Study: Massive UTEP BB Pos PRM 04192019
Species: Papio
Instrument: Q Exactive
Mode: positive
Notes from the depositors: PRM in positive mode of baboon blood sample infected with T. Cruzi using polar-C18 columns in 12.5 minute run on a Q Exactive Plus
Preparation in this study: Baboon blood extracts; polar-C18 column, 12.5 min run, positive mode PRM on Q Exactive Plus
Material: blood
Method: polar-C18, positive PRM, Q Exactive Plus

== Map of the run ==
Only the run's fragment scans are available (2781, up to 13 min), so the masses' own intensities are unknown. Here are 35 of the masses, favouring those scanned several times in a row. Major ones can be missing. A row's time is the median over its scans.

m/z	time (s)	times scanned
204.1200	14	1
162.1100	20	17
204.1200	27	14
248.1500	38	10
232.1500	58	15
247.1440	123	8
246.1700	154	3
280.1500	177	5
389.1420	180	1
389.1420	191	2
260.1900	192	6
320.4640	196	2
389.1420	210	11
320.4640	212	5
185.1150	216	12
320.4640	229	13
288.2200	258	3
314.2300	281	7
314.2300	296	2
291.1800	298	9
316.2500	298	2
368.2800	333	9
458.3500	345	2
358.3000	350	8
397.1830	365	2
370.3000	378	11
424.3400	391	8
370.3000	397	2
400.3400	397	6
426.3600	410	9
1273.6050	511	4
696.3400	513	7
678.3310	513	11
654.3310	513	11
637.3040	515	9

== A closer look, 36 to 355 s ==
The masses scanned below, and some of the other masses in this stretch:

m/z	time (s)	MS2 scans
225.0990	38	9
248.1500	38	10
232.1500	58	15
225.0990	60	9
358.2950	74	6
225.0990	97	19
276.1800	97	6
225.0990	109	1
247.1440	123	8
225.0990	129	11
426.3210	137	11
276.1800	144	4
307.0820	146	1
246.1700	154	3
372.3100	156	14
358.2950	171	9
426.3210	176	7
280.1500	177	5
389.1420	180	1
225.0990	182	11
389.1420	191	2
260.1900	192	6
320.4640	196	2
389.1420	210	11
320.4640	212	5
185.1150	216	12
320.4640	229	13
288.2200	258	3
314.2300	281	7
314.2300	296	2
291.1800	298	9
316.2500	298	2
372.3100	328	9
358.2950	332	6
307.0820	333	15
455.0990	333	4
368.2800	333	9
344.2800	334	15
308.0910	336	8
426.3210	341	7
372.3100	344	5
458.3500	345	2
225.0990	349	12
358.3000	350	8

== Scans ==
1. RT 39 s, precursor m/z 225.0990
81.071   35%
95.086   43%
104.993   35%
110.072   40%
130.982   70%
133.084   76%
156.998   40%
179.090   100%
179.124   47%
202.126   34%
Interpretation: Reads as inorganic or metal-containing ion. A better scan would help confirm this. (p = 0.78)

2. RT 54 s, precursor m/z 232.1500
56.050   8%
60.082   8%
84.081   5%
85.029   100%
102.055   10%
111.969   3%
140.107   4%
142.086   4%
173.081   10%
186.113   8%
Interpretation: Small ions: 84.081 C5H10N+, 60.082 C3H10N+, 56.050 C3H6N+. No formula scored well. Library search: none.

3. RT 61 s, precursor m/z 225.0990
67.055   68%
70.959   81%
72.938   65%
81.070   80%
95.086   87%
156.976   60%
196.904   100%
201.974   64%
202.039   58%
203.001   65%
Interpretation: Small ions: 95.086 C7H11+, 81.070 C6H9+, 67.055 C5H7+. No formula scored well. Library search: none.

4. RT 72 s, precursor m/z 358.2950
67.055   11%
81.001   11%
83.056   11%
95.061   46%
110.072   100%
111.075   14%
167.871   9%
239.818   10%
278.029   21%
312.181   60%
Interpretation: Small ions: 95.061 C5H7N2+, 67.055 C5H7+. No formula scored well. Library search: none.

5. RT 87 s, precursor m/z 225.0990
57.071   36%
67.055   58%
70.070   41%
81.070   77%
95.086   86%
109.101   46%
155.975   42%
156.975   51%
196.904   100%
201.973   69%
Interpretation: Small ions: 109.101 C8H13+, 95.086 C7H11+, 81.070 C6H9+, 67.055 C5H7+, 57.071 C4H9+. No formula scored well. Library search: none.

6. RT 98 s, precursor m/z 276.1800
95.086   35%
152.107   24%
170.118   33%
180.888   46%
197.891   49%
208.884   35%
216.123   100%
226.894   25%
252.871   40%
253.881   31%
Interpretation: Reads as inorganic or metal-containing ion. A better scan would help confirm this. (p = 0.78)

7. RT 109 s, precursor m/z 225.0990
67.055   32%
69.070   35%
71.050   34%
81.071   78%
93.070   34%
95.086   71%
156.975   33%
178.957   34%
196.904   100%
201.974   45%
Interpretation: Small ions: 95.086 C7H11+, 93.070 C7H9+, 81.071 C6H9+, 69.070 C5H9+, 67.055 C5H7+. No formula scored well. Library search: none.

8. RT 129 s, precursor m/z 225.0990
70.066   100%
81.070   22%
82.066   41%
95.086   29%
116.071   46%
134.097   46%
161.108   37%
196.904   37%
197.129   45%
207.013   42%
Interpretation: Small ions: 134.097 C9H12N+, 116.071 C5H10NO2+, 95.086 C7H11+, 82.066 C5H8N+, 70.066 C4H8N+. Often a marker: 70.066 (proline immonium); isomers are possible. No formula scored well. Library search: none.

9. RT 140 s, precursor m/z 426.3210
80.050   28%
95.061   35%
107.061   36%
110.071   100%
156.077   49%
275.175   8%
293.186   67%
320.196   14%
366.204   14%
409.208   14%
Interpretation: Tentative composition C24H44NO5+.

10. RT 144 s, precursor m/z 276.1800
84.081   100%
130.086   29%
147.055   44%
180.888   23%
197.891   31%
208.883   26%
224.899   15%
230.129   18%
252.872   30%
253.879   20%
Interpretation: Reads as inorganic or metal-containing ion. A better scan would help confirm this. (p = 0.78)

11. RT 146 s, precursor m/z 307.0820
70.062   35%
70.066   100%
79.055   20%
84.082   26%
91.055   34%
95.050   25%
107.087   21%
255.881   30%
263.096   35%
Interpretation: Small ions: 107.087 C8H11+, 91.055 C7H7+, 84.082 C5H10N+, 79.055 C6H7+, 70.066 C4H8N+. Often a marker: 91.055 (benzyl or tropylium), 84.082 (lysine or pipecolate immonium), 70.066 (proline immonium); isomers are possible. No formula scored well. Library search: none.

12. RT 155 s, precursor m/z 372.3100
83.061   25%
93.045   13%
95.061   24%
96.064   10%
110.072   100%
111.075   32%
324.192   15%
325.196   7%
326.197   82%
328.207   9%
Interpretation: Tentative composition C21H42NO4+. A better scan would help confirm this.

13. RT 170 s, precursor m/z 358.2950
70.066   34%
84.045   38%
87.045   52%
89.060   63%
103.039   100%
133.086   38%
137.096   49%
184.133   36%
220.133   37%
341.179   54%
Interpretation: Fragments: 137.096 C9H13O+, 103.039 C4H7O3+, 87.045 C4H7O2+. Tentative composition C20H40NO4+. (p = 0.58)

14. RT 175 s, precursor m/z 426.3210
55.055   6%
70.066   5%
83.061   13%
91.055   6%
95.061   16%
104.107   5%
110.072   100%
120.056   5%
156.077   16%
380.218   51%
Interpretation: Tentative composition C24H44NO5+. The call may need more than this one scan. (p = 0.66).
Possible structures for C24H40O5 [M+NH4]+ (probability):
cholic acid, CC(CCC(=O)O)C1CCC2C3C(O)CC4CC(O)CCC4(C)C3CC(O)C12C, p=9%
avicholic acid, CC(CCC(=O)O)C1C(O)CC2C3C(O)CC4CC(O)CCC4(C)C3CCC21C, p=3%
not listed, p=88%

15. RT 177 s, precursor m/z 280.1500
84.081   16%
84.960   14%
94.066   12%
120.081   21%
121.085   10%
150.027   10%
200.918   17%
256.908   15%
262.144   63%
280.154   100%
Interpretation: Reads as inorganic or metal-containing ion. A better scan would help confirm this. (p = 0.78)

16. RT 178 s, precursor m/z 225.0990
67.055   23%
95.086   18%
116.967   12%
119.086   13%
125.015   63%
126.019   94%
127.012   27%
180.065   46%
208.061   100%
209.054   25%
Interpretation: Small ions: 126.019 C5H4NO3+, 119.086 C9H11+, 95.086 C7H11+, 67.055 C5H7+. No formula scored well. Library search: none.

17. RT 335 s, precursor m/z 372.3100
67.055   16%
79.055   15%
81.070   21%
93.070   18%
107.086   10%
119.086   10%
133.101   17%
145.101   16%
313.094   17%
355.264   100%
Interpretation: Tentative composition C21H42NO4+. A better scan would help confirm this. (p = 0.88)

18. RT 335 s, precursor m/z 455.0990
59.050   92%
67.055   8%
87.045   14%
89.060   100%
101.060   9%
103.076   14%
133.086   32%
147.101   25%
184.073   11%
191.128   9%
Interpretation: Small ions: 89.060 C4H9O2+, 87.045 C4H7O2+, 67.055 C5H7+, 59.050 C3H7O+. Often a marker: 89.060 (polyethylene glycol unit); isomers are possible. No formula scored well. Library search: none.

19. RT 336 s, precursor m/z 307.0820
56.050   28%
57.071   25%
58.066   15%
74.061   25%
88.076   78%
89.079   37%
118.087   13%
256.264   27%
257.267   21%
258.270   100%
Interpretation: Small ions: 88.076 C4H10NO+, 74.061 C3H8NO+, 58.066 C3H8N+, 57.071 C4H9+, 56.050 C3H6N+. No formula scored well. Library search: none.

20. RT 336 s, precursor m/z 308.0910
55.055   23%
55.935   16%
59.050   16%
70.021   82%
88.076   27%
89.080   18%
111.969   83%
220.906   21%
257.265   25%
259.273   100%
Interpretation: Small ions: 88.076 C4H10NO+, 59.050 C3H7O+, 55.055 C4H7+. No formula scored well. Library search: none.

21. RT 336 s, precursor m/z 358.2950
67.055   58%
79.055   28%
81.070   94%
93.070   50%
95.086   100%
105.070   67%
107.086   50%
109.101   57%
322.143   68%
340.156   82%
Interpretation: Tentative composition C20H40NO4+. A better scan would help confirm this. (p = 0.75)

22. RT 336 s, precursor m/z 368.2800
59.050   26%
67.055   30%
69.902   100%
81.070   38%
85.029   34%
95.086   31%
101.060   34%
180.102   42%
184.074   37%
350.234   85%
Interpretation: Small ions: 95.086 C7H11+, 85.029 C4H5O2+, 81.070 C6H9+, 67.055 C5H7+, 59.050 C3H7O+. No formula scored well. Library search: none.

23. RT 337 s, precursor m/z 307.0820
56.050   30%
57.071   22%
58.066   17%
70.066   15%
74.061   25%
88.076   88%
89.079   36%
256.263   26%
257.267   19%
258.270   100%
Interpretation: Small ions: 88.076 C4H10NO+, 74.061 C3H8NO+, 58.066 C3H8N+, 57.071 C4H9+, 56.050 C3H6N+. No formula scored well. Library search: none.

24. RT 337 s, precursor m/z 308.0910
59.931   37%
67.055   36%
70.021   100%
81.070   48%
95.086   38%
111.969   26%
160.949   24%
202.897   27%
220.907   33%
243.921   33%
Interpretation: Small ions: 95.086 C7H11+, 81.070 C6H9+, 67.055 C5H7+. No formula scored well. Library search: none.

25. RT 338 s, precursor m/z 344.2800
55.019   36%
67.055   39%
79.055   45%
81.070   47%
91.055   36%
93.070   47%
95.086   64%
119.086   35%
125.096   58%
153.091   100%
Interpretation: Tentative composition C19H38NO4+. (p = 0.84)

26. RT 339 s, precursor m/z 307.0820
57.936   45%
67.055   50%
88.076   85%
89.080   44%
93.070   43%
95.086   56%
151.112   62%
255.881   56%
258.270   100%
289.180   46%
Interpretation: Small ions: 95.086 C7H11+, 93.070 C7H9+, 88.076 C4H10NO+, 67.055 C5H7+. No formula scored well. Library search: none.

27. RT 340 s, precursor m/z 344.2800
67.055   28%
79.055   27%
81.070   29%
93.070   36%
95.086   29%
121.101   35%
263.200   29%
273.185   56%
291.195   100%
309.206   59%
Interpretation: The ion is C19H38NO4+. A better scan would help confirm this. (p = 0.96)

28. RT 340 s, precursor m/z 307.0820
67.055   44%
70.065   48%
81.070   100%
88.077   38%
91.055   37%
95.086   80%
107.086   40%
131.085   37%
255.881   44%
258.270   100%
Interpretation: Small ions: 107.086 C8H11+, 95.086 C7H11+, 81.070 C6H9+, 70.065 C4H8N+, 67.055 C5H7+. Often a marker: 70.065 (proline immonium); isomers are possible. No formula scored well. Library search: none.

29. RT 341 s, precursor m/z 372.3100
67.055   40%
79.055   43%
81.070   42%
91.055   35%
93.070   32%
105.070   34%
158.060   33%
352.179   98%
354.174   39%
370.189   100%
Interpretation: Assigned product ions: 105.070 C8H9+, 93.070 C7H9+, 91.055 C7H7+, 81.070 C6H9+, 79.055 C6H7+, 67.055 C5H7+. Tentative composition C21H42NO4+. (p = 0.68)

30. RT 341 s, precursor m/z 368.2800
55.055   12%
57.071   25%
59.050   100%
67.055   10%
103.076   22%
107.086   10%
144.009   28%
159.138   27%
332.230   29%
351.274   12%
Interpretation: Tentative composition C21H38NO4+. (p = 0.81)

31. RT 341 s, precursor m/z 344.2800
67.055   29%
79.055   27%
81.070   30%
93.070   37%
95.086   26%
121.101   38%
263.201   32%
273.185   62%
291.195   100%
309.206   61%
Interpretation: The ion is C19H38NO4+. A better scan would help confirm this. (p = 0.95)

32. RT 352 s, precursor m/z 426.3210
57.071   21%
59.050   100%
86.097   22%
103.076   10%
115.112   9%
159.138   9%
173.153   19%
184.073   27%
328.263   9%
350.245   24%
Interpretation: The ion is C24H44NO5+. A better scan would help confirm this. (p = 0.94)

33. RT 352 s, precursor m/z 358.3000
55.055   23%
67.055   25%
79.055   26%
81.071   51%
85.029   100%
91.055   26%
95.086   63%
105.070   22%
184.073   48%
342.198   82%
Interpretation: Small ions: 95.086 C7H11+, 91.055 C7H7+, 85.029 C4H5O2+, 81.071 C6H9+, 79.055 C6H7+. Often a marker: 91.055 (benzyl or tropylium); isomers are possible. No formula scored well. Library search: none.

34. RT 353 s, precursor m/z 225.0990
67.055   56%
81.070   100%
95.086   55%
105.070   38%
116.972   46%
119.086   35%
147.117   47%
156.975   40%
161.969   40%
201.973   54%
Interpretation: Small ions: 119.086 C9H11+, 105.070 C8H9+, 95.086 C7H11+, 81.070 C6H9+, 67.055 C5H7+. Tentative formulas, best first: C9H13N4O3+ 0.10. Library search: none.

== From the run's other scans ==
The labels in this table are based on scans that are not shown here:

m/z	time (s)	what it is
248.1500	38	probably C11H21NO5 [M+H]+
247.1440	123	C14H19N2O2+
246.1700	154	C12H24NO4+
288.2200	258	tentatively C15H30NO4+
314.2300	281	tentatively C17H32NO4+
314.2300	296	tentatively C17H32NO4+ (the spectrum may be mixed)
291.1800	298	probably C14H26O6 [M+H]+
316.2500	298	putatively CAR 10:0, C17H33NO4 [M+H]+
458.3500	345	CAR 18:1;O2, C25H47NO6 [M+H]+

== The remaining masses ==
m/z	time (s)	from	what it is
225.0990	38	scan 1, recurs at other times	probably an inorganic or metal-containing ion (perhaps background, or a peak's tail)
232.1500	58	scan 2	unlabelled
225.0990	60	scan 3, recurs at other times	unlabelled (perhaps background, or a peak's tail)
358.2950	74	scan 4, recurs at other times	unlabelled (perhaps background, or a peak's tail)
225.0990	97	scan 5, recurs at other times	unlabelled (perhaps background, or a peak's tail)
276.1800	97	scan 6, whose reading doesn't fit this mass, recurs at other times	unlabelled (perhaps background, or a peak's tail)
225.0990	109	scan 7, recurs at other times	unlabelled (perhaps background, or a peak's tail)
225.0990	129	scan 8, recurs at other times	unlabelled (perhaps background, or a peak's tail)
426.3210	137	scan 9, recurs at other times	tentatively C24H44NO5+ (perhaps background, or a peak's tail)
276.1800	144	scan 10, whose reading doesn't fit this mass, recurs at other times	unlabelled (perhaps background, or a peak's tail)
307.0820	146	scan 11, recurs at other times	unlabelled (perhaps background, or a peak's tail)
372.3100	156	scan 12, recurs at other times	tentatively C21H42NO4+ (perhaps background, or a peak's tail)
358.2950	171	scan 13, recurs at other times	tentatively C20H40NO4+ (perhaps background, or a peak's tail)
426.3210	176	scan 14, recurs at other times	tentatively C24H44NO5+ (perhaps background, or a peak's tail)
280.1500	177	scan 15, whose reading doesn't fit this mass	unlabelled
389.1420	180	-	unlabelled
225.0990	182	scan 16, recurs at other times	unlabelled (perhaps background, or a peak's tail)
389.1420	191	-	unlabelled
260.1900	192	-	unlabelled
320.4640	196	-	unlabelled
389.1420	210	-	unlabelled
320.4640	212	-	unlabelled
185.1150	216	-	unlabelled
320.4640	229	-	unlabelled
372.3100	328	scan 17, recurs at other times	tentatively C21H42NO4+ (perhaps background, or a peak's tail)
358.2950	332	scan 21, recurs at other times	tentatively C20H40NO4+ (perhaps background, or a peak's tail)
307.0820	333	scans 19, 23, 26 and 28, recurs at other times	unlabelled (perhaps background, or a peak's tail)
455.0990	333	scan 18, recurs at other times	unlabelled (perhaps background, or a peak's tail)
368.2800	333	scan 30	tentatively C21H38NO4+
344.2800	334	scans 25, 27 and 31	tentatively C19H38NO4+
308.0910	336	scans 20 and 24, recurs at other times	unlabelled (perhaps background, or a peak's tail)
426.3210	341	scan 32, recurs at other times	probably C24H44NO5+ (perhaps background, or a peak's tail)
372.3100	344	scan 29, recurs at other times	tentatively C21H42NO4+ (perhaps background, or a peak's tail)
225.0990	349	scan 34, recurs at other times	unlabelled (perhaps background, or a peak's tail)
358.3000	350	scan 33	unlabelled